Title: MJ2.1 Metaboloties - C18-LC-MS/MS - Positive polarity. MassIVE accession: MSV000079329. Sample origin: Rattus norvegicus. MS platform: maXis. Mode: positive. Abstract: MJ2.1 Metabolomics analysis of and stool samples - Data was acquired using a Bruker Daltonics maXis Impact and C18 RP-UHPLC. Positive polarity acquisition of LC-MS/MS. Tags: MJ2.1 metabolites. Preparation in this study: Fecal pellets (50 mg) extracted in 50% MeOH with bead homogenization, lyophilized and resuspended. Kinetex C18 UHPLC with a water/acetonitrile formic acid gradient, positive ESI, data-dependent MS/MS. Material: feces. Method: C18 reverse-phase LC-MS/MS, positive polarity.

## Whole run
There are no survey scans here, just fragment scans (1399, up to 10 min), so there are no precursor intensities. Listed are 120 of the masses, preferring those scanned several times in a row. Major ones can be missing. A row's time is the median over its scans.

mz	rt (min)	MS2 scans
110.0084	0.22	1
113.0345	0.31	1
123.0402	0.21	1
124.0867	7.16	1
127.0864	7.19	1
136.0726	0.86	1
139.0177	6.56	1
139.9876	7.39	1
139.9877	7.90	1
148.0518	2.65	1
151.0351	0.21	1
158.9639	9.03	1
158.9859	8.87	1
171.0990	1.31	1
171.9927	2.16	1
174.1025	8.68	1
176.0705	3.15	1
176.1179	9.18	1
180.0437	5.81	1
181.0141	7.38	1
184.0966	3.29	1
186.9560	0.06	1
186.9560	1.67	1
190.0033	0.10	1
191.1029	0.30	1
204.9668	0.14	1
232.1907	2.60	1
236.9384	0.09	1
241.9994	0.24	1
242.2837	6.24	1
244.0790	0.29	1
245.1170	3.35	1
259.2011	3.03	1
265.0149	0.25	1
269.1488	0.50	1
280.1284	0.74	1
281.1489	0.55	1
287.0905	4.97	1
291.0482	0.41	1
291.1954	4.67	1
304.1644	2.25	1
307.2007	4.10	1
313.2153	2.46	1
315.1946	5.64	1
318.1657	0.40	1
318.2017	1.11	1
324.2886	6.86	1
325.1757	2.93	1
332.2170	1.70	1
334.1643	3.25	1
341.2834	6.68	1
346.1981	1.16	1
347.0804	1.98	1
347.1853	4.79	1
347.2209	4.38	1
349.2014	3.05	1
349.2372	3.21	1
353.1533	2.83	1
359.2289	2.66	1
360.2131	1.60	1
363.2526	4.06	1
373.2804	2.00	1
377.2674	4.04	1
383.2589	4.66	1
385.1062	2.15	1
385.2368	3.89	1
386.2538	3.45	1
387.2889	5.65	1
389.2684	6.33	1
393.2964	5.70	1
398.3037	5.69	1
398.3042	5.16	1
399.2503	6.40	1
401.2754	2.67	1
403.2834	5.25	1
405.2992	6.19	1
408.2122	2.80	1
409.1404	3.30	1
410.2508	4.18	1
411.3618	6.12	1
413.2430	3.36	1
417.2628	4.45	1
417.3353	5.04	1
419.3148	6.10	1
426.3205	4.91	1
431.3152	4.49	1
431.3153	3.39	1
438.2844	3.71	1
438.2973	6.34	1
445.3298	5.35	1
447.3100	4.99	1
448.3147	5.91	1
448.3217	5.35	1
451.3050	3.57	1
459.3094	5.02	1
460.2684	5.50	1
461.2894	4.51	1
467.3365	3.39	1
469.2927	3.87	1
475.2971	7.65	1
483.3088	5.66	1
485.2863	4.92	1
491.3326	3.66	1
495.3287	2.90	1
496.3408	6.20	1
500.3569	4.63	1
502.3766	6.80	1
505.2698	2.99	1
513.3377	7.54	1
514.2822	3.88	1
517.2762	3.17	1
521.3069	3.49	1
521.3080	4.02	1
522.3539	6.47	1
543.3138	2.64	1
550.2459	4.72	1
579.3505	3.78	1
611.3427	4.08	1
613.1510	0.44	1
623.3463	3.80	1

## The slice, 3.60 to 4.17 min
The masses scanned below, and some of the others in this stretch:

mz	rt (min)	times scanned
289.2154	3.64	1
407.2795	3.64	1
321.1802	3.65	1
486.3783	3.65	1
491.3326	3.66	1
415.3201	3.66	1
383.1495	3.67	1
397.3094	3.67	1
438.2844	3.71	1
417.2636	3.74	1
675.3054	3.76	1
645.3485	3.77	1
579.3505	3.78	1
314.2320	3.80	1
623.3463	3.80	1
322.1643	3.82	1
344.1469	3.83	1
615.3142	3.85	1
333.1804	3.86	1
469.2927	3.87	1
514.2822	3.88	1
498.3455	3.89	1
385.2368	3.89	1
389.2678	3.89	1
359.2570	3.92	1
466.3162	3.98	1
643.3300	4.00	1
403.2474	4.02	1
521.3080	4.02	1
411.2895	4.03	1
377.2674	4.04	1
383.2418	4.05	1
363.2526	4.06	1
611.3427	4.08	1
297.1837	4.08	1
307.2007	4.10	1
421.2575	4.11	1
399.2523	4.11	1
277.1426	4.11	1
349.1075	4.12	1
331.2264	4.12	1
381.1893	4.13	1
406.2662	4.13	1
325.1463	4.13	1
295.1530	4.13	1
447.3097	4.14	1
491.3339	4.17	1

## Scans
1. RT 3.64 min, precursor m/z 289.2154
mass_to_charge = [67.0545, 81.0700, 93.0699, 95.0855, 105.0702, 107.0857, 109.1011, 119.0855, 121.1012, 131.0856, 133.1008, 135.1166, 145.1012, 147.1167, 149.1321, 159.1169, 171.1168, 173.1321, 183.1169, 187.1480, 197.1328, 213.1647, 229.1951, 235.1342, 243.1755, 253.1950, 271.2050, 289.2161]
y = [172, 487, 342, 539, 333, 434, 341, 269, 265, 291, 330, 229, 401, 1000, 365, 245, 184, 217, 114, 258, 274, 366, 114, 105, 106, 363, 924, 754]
Ion formula C19H29O2+; adduct and structure open. Confidence 1.00.
Chance of each structure: 0.17 CC12CC(O)C3C(CCC4CC(O)CCC43C)C1CCC2=O as [M+H-H2O]+; 0.13 Dehydroepiandrosterone, CC12CCC3C(CC=C4CC(O)CCC43C)C1CCC2=O as [M+H]+; 0.08 CC12CC(=O)C3C(CCC4CCCCC43C)C1CCC2=O as [M+H]+; 0.03 CC12CCCC1C1CCC3CC(=O)CCC3(C)C1C(=O)C2 as [M+H]+ (in silico); 0.59 not listed
Peaks: 67.0545 = C5H7+; 81.0700 = C6H9+; 93.0699 = C7H9+ (C12H20O2 lost); 95.0855 = C7H11+ (C12H18O2 lost); 105.0702 = C8H9+ (C11H20O2 lost); 107.0857 = C8H11+ (C11H18O2 lost); 109.1011 = C8H13+ (C11H16O2 lost); 119.0855 = C9H11+ (C10H18O2 lost); 121.1012 = C9H13+ (C10H16O2 lost); 131.0856 = C10H11+ (C9H18O2 lost); 133.1008 = C10H13+ (C9H16O2 lost); 135.1166 = C10H15+ (C9H14O2 lost); 145.1012 = C11H13+ (C8H16O2 lost); 147.1167 = C11H15+ (C8H14O2 lost); 149.1321 = C11H17+ (C8H12O2 lost); 159.1169 = C12H15+ (C7H14O2 lost); 171.1168 = C13H15+ (C6H14O2 lost); 173.1321 = C13H17+ (C6H12O2 lost); 187.1480 = C14H19+ (C5H10O2 lost); 213.1647 = C16H21+ (C3H8O2 lost); 229.1951 = C17H25+ (C2H4O2 lost); 243.1755 = C17H23O+ (C2H6O lost); 253.1950 = C19H25+ (2 H2O lost); 271.2050 = C19H27O+ (H2O lost); 289.2161 = C19H29O2+ (precursor)

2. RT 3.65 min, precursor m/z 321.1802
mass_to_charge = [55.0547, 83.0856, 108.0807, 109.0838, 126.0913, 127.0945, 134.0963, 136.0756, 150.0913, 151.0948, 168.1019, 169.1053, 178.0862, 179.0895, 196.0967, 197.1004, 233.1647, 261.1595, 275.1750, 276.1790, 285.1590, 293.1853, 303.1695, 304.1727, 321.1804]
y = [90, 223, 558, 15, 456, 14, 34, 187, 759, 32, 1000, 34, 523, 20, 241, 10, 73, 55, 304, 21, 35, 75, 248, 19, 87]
Ion formula C17H25N2O4+; adduct and structure open. Confidence 1.00.
Peaks: 55.0547 = C4H7+; 83.0856 = C6H11+; 108.0807 = C7H10N+; 126.0913 = C7H12NO+ (C10H13NO3 lost); 136.0756 = C8H10NO+ (C9H15NO3 lost); 150.0913 = C9H12NO+ (C8H13NO3 lost); 168.1019 = C9H14NO2+ (C8H11NO2 lost); 178.0862 = C10H12NO2+ (C7H13NO2 lost); 196.0967 = C10H14NO3+ (C7H11NO lost); 233.1647 = C14H21N2O+ (C3H4O3 lost); 261.1595 = C15H21N2O2+ (C2H4O2 lost); 275.1750 = C16H23N2O2+ (CH2O2 lost); 293.1853 = C16H25N2O3+ (CO lost); 303.1695 = C17H23N2O3+ (H2O lost); 321.1804 = C17H25N2O4+ (precursor)

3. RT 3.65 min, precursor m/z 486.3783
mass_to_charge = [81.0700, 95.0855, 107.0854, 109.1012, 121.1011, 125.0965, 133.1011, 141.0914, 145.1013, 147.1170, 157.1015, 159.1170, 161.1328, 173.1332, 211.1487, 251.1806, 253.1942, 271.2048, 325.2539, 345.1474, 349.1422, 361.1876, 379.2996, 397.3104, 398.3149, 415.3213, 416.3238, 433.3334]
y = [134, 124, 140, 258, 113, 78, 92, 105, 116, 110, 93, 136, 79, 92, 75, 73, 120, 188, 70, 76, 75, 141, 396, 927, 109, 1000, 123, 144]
C27H52NO6+; most likely C27H48O6 as [M+NH4]+. No structure assigned. Confidence 0.95. Class: Steroids and steroid derivatives.
Peaks: 81.0700 = C6H9+; 95.0855 = C7H11+; 107.0854 = C8H11+; 109.1012 = C8H13+; 121.1011 = C9H13+; 125.0965 = C8H13O+; 133.1011 = C10H13+; 141.0914 = C8H13O2+; 145.1013 = C11H13+; 147.1170 = C11H15+; 157.1015 = C12H13+; 159.1170 = C12H15+; 161.1328 = C12H17+; 173.1332 = C13H17+; 211.1487 = C16H19+; 251.1806 = C19H23+; 253.1942 = C19H25+; 397.3104 = C27H41O2+; 415.3213 = C27H43O3+

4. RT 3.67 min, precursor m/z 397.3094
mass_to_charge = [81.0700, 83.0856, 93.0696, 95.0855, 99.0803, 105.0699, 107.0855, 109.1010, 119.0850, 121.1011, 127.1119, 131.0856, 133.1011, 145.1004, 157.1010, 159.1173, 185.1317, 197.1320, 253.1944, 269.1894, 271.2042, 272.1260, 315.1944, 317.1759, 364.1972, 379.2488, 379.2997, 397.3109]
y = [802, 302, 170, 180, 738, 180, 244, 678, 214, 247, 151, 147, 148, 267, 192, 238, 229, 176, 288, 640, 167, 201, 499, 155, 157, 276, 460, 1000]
Ion formula C27H41O2+; adduct and structure open. Confidence 1.00. Class: Steroids and steroid derivatives.
Peaks: 81.0700 = C6H9+; 83.0856 = C6H11+; 93.0696 = C7H9+; 95.0855 = C7H11+; 99.0803 = C6H11O+; 105.0699 = C8H9+; 107.0855 = C8H11+; 109.1010 = C8H13+; 119.0850 = C9H11+; 121.1011 = C9H13+; 127.1119 = C8H15O+; 131.0856 = C10H11+; 133.1011 = C10H13+; 145.1004 = C11H13+; 157.1010 = C12H13+; 159.1173 = C12H15+; 185.1317 = C14H17+; 197.1320 = C15H17+; 253.1944 = C19H25+ (C8H16O2 lost); 269.1894 = C19H25O+ (C8H16O lost); 271.2042 = C19H27O+ (C8H14O lost); 379.2997 = C27H39O+ (H2O lost); 397.3109 = C27H41O2+ (precursor)

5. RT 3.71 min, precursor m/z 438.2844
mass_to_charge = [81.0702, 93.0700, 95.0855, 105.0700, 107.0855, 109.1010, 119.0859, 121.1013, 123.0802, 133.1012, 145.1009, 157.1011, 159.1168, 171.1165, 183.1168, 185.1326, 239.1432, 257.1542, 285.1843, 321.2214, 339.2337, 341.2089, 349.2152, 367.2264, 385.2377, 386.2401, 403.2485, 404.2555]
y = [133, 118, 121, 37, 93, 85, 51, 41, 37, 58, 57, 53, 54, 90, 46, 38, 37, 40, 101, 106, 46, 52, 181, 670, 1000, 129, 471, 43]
Ion formula C24H40NO6+; adduct and structure open. Confidence 1.00. Class: Steroids and steroid derivatives.
Peaks: 81.0702 = C6H9+; 93.0700 = C7H9+; 95.0855 = C7H11+; 107.0855 = C8H11+; 109.1010 = C8H13+; 119.0859 = C9H11+; 121.1013 = C9H13+; 133.1012 = C10H13+; 145.1009 = C11H13+; 157.1011 = C12H13+; 159.1168 = C12H15+; 171.1165 = C13H15+; 183.1168 = C14H15+; 321.2214 = C23H29O+; 349.2152 = C24H29O2+; 367.2264 = C24H31O3+; 385.2377 = C24H33O4+ (2 H2O + NH3 lost); 403.2485 = C24H35O5+ (H2O + NH3 lost)

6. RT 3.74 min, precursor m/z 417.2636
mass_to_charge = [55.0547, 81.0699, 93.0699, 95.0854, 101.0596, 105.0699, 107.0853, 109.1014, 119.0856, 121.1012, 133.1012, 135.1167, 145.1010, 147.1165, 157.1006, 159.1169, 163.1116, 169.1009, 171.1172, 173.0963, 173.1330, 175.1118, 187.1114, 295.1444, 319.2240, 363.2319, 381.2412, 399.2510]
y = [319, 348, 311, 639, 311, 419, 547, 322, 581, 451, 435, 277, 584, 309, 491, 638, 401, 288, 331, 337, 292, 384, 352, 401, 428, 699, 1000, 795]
Ion formula C25H37O5+; adduct and structure open. Confidence 0.96.
Peaks: 55.0547 = C4H7+; 81.0699 = C6H9+; 93.0699 = C7H9+; 95.0854 = C7H11+; 101.0596 = C5H9O2+; 105.0699 = C8H9+; 107.0853 = C8H11+; 109.1014 = C8H13+; 119.0856 = C9H11+; 121.1012 = C9H13+; 133.1012 = C10H13+; 135.1167 = C10H15+; 145.1010 = C11H13+; 147.1165 = C11H15+; 157.1006 = C12H13+; 159.1169 = C12H15+; 163.1116 = C11H15O+; 169.1009 = C13H13+; 171.1172 = C13H15+; 173.0963 = C12H13O+; 173.1330 = C13H17+; 175.1118 = C12H15O+; 187.1114 = C13H15O+; 363.2319 = C25H31O2+ (3 H2O lost); 381.2412 = C25H33O3+ (2 H2O lost); 399.2510 = C25H35O4+ (H2O lost)

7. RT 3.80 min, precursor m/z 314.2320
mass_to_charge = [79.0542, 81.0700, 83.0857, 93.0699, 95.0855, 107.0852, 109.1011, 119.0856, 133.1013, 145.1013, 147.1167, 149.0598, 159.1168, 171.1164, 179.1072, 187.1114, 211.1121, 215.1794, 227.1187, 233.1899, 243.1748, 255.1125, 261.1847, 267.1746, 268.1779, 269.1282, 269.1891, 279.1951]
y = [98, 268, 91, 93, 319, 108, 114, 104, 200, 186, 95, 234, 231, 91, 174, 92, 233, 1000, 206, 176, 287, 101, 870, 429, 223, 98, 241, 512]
C17H32NO4+; most likely C17H28O4 as [M+NH4]+. No structure assigned. Confidence 0.85.
Peaks: 79.0542 = C6H7+; 81.0700 = C6H9+; 83.0857 = C6H11+; 93.0699 = C7H9+; 95.0855 = C7H11+; 107.0852 = C8H11+; 109.1011 = C8H13+; 119.0856 = C9H11+; 133.1013 = C10H13+; 145.1013 = C11H13+; 147.1167 = C11H15+; 149.0598 = C9H9O2+; 159.1168 = C12H15+; 171.1164 = C13H15+; 215.1794 = C16H23+; 233.1899 = C16H25O+; 243.1748 = C17H23O+; 261.1847 = C17H25O2+ (2 H2O + NH3 lost); 279.1951 = C17H27O3+ (H2O + NH3 lost)

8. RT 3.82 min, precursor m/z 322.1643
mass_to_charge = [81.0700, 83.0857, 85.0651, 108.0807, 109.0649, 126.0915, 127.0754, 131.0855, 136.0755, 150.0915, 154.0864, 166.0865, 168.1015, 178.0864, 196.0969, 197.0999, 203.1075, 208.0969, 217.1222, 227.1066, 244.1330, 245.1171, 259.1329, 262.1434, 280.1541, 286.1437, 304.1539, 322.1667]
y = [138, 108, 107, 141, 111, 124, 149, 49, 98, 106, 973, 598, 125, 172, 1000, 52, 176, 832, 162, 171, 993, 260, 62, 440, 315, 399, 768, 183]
C17H24NO5+; most likely C17H23NO5 as [M+H]+. No structure assigned. Confidence 0.72.
Peaks: 81.0700 = C6H9+; 83.0857 = C6H11+; 85.0651 = C5H9O+; 108.0807 = C7H10N+; 109.0649 = C7H9O+; 126.0915 = C7H12NO+ (C10H12O4 lost); 127.0754 = C7H11O2+ (C10H13NO3 lost); 131.0855 = C10H11+ (C7H13NO5 lost); 136.0755 = C8H10NO+ (C9H14O4 lost); 150.0915 = C9H12NO+ (C8H12O4 lost); 154.0864 = C8H12NO2+ (C9H12O3 lost); 166.0865 = C9H12NO2+ (C8H12O3 lost); 168.1015 = C9H14NO2+ (C8H10O3 lost); 178.0864 = C10H12NO2+ (C7H12O3 lost); 196.0969 = C10H14NO3+ (C7H10O2 lost); 203.1075 = C13H15O2+ (C4H9NO3 lost); 208.0969 = C11H14NO3+ (C6H10O2 lost); 217.1222 = C14H17O2+ (C3H7NO3 lost); 227.1066 = C15H15O2+; 244.1330 = C15H18NO2+ (C2H6O3 lost); 245.1171 = C15H17O3+ (C2H7NO2 lost); 259.1329 = C16H19O3+ (CH5NO2 lost); 262.1434 = C15H20NO3+ (C2H4O2 lost); 280.1541 = C15H22NO4+ (C2H2O lost); 286.1437 = C17H20NO3+ (2 H2O lost); 304.1539 = C17H22NO4+ (H2O lost); 322.1667 = C17H24NO5+ (precursor)

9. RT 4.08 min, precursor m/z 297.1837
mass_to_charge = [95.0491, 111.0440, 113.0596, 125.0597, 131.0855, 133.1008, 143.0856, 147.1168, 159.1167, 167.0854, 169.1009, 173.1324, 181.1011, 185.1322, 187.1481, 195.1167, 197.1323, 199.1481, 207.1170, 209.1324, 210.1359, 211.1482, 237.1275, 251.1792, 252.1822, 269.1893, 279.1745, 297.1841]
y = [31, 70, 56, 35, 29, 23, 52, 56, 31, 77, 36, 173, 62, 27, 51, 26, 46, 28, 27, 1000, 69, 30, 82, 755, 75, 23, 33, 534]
C20H25O2+; most likely C20H24O2 as [M+H]+. No structure assigned. Confidence 0.95.
Chance of each structure for C20H24O2 [M+H]+: 0.44 CC(C)c1ccc2c(c1)CCC1C3=C(CCC21C)C(=O)OC3; 0.56 not listed
Peaks: 111.0440 = C6H7O2+ (C14H18 lost); 113.0596 = C6H9O2+ (C14H16 lost); 143.0856 = C11H11+ (C9H14O2 lost); 147.1168 = C11H15+ (C9H10O2 lost); 167.0854 = C13H11+ (C7H14O2 lost); 173.1324 = C13H17+ (C7H8O2 lost); 181.1011 = C14H13+ (C6H12O2 lost); 187.1481 = C14H19+ (C6H6O2 lost); 197.1323 = C15H17+ (C5H8O2 lost); 209.1324 = C16H17+ (C4H8O2 lost); 237.1275 = C17H17O+ (C3H8O lost); 251.1792 = C19H23+ (CH2O2 lost); 297.1841 = C20H25O2+ (precursor)

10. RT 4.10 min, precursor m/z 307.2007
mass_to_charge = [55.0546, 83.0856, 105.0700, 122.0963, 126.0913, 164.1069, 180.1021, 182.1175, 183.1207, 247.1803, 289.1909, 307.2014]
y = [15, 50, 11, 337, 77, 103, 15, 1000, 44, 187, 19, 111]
Tentative composition C17H27N2O3+. Confidence 0.51.
Peaks: 83.0856 = C6H11+; 122.0963 = C8H12N+ (C9H15NO3 lost); 126.0913 = C7H12NO+ (C10H15NO2 lost); 164.1069 = C10H14NO+ (C7H13NO2 lost); 182.1175 = C10H16NO2+ (C7H11NO lost); 247.1803 = C15H23N2O+ (C2H4O2 lost); 307.2014 = C17H27N2O3+ (precursor)

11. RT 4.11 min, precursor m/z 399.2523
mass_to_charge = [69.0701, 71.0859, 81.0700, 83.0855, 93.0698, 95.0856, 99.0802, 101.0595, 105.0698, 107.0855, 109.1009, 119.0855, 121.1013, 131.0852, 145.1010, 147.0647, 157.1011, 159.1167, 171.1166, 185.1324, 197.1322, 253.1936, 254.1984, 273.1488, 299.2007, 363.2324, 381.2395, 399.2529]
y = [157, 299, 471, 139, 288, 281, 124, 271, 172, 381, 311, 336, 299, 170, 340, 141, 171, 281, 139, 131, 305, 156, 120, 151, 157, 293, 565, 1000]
Ion formula C25H35O4+; adduct and structure open. Confidence 0.99.
Peaks: 69.0701 = C5H9+; 71.0859 = C5H11+; 81.0700 = C6H9+; 83.0855 = C6H11+; 93.0698 = C7H9+; 95.0856 = C7H11+; 99.0802 = C6H11O+; 101.0595 = C5H9O2+; 105.0698 = C8H9+; 107.0855 = C8H11+; 109.1009 = C8H13+; 119.0855 = C9H11+; 121.1013 = C9H13+; 131.0852 = C10H11+; 145.1010 = C11H13+; 147.0647 = C6H11O4+; 157.1011 = C12H13+; 159.1167 = C12H15+; 171.1166 = C13H15+; 185.1324 = C14H17+; 197.1322 = C15H17+; 273.1488 = C17H21O3+ (C8H14O lost); 299.2007 = C20H27O2+ (C5H8O2 lost); 363.2324 = C25H31O2+ (2 H2O lost); 399.2529 = C25H35O4+ (precursor)

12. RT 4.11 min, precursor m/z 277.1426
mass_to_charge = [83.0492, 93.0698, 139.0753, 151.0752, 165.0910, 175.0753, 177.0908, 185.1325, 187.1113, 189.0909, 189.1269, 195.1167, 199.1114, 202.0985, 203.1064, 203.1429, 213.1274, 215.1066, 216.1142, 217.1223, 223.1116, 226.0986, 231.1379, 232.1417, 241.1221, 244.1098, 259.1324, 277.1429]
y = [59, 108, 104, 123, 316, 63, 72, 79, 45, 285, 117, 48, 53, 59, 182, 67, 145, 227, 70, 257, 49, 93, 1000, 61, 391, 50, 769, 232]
Ion formula C16H21O4+; adduct and structure open. Confidence 1.00.
Peaks: 83.0492 = C5H7O+ (C11H14O3 lost); 93.0698 = C7H9+ (C9H12O4 lost); 139.0753 = C8H11O2+ (C8H10O2 lost); 151.0752 = C9H11O2+ (C7H10O2 lost); 165.0910 = C10H13O2+ (C6H8O2 lost); 175.0753 = C11H11O2+ (C5H10O2 lost); 177.0908 = C11H13O2+ (C5H8O2 lost); 185.1325 = C14H17+ (C2H4O4 lost); 187.1113 = C13H15O+ (C3H6O3 lost); 189.0909 = C12H13O2+ (C4H8O2 lost); 189.1269 = C13H17O+ (C3H4O3 lost); 195.1167 = C15H15+; 199.1114 = C14H15O+ (C2H6O3 lost); 203.1064 = C13H15O2+ (C3H6O2 lost); 203.1429 = C14H19O+ (C2H2O3 lost); 213.1274 = C15H17O+ (CH2O2 + H2O lost); 215.1066 = C14H15O2+ (C2H6O2 lost); 217.1223 = C14H17O2+ (C2H4O2 lost); 223.1116 = C16H15O+ (3 H2O lost); 231.1379 = C15H19O2+ (CH2O2 lost); 241.1221 = C16H17O2+ (2 H2O lost); 259.1324 = C16H19O3+ (H2O lost); 277.1429 = C16H21O4+ (precursor)

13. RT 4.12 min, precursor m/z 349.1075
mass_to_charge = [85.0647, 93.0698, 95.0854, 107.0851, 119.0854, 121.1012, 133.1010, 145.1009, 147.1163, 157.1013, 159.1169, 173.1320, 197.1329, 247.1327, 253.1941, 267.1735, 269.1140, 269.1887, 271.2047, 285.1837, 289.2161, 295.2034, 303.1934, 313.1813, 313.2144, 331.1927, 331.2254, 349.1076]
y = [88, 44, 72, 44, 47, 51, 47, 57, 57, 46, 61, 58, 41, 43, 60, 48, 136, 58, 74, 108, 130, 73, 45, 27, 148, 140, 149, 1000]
C16H22NaO5S+; most likely C16H22O5S as [M+Na]+. No structure assigned.

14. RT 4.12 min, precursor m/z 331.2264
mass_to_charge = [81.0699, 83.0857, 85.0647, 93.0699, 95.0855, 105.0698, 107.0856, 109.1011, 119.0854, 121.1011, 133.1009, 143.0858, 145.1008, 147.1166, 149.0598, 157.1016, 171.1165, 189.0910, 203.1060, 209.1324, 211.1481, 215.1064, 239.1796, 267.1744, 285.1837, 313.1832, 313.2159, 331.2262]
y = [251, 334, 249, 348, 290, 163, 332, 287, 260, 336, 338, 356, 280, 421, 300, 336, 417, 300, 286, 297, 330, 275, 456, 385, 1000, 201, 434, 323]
Ion formula C21H31O3+; adduct and structure open. Confidence 1.00.
Peaks: 81.0699 = C6H9+; 83.0857 = C6H11+; 85.0647 = C5H9O+; 93.0699 = C7H9+; 95.0855 = C7H11+; 105.0698 = C8H9+; 107.0856 = C8H11+; 109.1011 = C8H13+; 119.0854 = C9H11+; 121.1011 = C9H13+; 133.1009 = C10H13+ (C11H18O3 lost); 143.0858 = C11H11+ (C10H20O3 lost); 145.1008 = C11H13+ (C10H18O3 lost); 147.1166 = C11H15+ (C10H16O3 lost); 149.0598 = C9H9O2+ (C12H22O lost); 157.1016 = C12H13+ (C9H18O3 lost); 171.1165 = C13H15+ (C8H16O3 lost); 189.0910 = C12H13O2+ (C9H18O lost); 203.1060 = C13H15O2+ (C8H16O lost); 211.1481 = C16H19+ (C5H12O3 lost); 215.1064 = C14H15O2+ (C7H16O lost); 239.1796 = C18H23+ (C3H8O3 lost); 267.1744 = C19H23O+; 285.1837 = C19H25O2+ (C2H6O lost); 313.2159 = C21H29O2+ (H2O lost); 331.2262 = C21H31O3+ (precursor)

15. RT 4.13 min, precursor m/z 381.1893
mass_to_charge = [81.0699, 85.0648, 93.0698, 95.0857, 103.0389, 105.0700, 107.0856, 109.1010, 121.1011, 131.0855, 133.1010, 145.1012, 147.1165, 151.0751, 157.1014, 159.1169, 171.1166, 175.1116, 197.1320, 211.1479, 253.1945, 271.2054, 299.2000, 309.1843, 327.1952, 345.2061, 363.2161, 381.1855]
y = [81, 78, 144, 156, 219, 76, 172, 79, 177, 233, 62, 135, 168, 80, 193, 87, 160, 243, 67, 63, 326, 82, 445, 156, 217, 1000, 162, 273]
Tentative composition C20H29O7+. This spectrum alone may not be enough to confirm it. Confidence 0.58.
Peaks: 81.0699 = C6H9+; 85.0648 = C5H9O+; 93.0698 = C7H9+; 95.0857 = C7H11+; 103.0389 = C4H7O3+; 105.0700 = C8H9+; 107.0856 = C8H11+; 109.1010 = C8H13+; 121.1011 = C9H13+; 131.0855 = C10H11+; 133.1010 = C10H13+; 145.1012 = C11H13+; 147.1165 = C11H15+; 151.0751 = C9H11O2+; 157.1014 = C12H13+; 159.1169 = C12H15+; 171.1166 = C13H15+; 175.1116 = C12H15O+; 197.1320 = C15H17+ (C5H12O7 lost); 211.1479 = C16H19+ (C4H10O7 lost)

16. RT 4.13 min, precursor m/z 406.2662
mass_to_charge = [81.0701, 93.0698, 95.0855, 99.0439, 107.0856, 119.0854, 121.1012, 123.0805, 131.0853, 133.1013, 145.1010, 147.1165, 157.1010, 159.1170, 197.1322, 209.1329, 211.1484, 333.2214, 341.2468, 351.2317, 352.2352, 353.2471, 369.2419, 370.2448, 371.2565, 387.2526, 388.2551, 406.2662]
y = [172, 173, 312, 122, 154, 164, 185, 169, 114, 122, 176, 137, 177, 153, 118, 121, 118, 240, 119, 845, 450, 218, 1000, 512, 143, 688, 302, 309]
C24H37O5+; most likely C24H36O5 as [M+H]+. No structure assigned. What was isolated is the M+1 isotope of that ion. Confidence 0.84.

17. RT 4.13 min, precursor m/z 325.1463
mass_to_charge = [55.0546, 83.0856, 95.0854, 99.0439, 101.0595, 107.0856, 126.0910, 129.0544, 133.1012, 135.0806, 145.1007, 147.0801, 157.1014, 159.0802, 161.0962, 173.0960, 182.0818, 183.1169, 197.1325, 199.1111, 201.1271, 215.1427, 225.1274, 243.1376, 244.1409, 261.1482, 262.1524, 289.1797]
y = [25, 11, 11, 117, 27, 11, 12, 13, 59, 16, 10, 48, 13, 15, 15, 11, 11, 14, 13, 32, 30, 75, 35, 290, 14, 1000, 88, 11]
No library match. Formula candidates: C17H25O4S+ 0.78. If right, neutral C17H24O4S, [M+H]+. Assuming C17H25O4S+: fragments: 261.1482 C16H21O3+, 243.1376 C16H19O2+, 215.1427 C15H19O+, 147.0801 C10H11O+, 133.1012 C10H13+, 99.0439 C5H7O2+.

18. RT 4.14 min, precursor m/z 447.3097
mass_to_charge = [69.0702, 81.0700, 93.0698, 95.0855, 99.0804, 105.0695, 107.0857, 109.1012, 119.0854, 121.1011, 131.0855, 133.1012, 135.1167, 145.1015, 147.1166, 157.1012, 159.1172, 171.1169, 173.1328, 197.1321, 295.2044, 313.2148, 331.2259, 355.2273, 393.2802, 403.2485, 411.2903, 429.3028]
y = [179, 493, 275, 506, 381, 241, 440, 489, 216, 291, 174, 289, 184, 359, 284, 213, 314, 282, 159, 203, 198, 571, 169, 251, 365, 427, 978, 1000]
Ion formula C27H43O5+; adduct and structure open. Confidence 1.00.
Chance of each structure: 0.17 Ecdysone, CC(C(O)CCC(C)(C)O)C1CCC2(O)C3=CC(=O)C4CC(O)C(O)CC4(C)C3CCC12C as [M+H-H2O]+; 0.04 CC1(C)CCC(C(C)(O)C2CCC3(O)C4=CC(=O)C5CC(O)CCC5(C)C4CCC23C)O1 as [M+H]+; 0.04 2-Deoxy-20-hydroxyecdysone, CC(C)(O)CCC(O)C(C)(O)C1CCC2(O)C3=CC(=O)C4CC(O)CCC4(C)C3CCC12C as [M+H-H2O]+; 0.04 CC(C)(O)CCC(O)C(C)(O)C1CCC2C3=CC(=O)C4CC(O)C(O)CC4(C)C3CCC21C as [M+H-H2O]+; 0.71 not listed
Peaks: 69.0702 = C5H9+; 81.0700 = C6H9+; 93.0698 = C7H9+; 95.0855 = C7H11+; 99.0804 = C6H11O+; 105.0695 = C8H9+; 107.0857 = C8H11+; 109.1012 = C8H13+; 119.0854 = C9H11+; 121.1011 = C9H13+; 131.0855 = C10H11+; 133.1012 = C10H13+; 135.1167 = C10H15+; 145.1015 = C11H13+; 147.1166 = C11H15+; 157.1012 = C12H13+; 159.1172 = C12H15+; 171.1169 = C13H15+; 173.1328 = C13H17+; 197.1321 = C15H17+; 313.2148 = C21H29O2+ (C6H14O3 lost); 331.2259 = C21H31O3+ (C6H12O2 lost); 393.2802 = C27H37O2+ (3 H2O lost); 403.2485 = C24H35O5+ (C3H8 lost); 411.2903 = C27H39O3+ (2 H2O lost)

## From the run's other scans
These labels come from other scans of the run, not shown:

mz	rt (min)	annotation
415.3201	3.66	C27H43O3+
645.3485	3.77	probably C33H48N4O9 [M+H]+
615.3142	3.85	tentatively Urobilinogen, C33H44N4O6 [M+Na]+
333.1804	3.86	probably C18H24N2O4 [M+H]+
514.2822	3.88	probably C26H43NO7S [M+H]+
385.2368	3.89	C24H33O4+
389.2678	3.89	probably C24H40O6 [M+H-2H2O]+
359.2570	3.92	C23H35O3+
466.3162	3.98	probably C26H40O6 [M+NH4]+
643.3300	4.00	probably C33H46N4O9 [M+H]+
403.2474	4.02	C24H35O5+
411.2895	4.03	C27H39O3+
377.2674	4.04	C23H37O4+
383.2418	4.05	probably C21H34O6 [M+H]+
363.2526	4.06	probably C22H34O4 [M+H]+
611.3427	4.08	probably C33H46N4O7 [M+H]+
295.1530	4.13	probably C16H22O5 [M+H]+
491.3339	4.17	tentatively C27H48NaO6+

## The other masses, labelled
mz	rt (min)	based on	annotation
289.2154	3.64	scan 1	C19H29O2+
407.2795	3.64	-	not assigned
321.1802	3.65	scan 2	C17H25N2O4+
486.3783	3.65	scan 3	probably C27H48O6 [M+NH4]+
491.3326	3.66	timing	probably [M+Na]+ of the molecule that gives 486.3783 (C27H48O6)
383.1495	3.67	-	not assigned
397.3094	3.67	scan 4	C27H41O2+
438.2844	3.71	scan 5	C24H40NO6+
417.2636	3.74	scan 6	C25H37O5+
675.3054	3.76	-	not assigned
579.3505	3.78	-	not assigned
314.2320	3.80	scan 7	probably C17H28O4 [M+NH4]+
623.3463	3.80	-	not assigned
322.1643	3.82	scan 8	probably C17H23NO5 [M+H]+
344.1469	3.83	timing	probably [M+Na]+ of the molecule that gives 322.1643 (C17H23NO5)
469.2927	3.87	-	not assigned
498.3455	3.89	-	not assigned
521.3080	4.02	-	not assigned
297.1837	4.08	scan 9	probably C20H24O2 [M+H]+
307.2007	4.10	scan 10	tentatively C17H27N2O3+
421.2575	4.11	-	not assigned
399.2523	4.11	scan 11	C25H35O4+
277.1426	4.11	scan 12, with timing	probably [M+H-H2O]+ of the molecule that gives 295.1530 (C16H22O5)
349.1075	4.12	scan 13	probably C16H22O5S [M+Na]+
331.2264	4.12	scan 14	C21H31O3+
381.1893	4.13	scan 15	tentatively C20H29O7+
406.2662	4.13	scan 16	perhaps an isotope peak of C24H37O5+
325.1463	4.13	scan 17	not assigned
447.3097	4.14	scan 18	C27H43O5+

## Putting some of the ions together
- At 3.65 min, 2 masses probably come from one molecule, C27H48O6: 486.3783 [M+NH4]+ and 491.3326 [M+Na]+.
- At 3.82 min, 2 masses probably come from one molecule, C17H23NO5: 322.1643 [M+H]+ and 344.1469 [M+Na]+.
- At 4.13 min, 2 masses probably come from one molecule, C16H22O5: 295.1530 [M+H]+ and 277.1426 [M+H-H2O]+.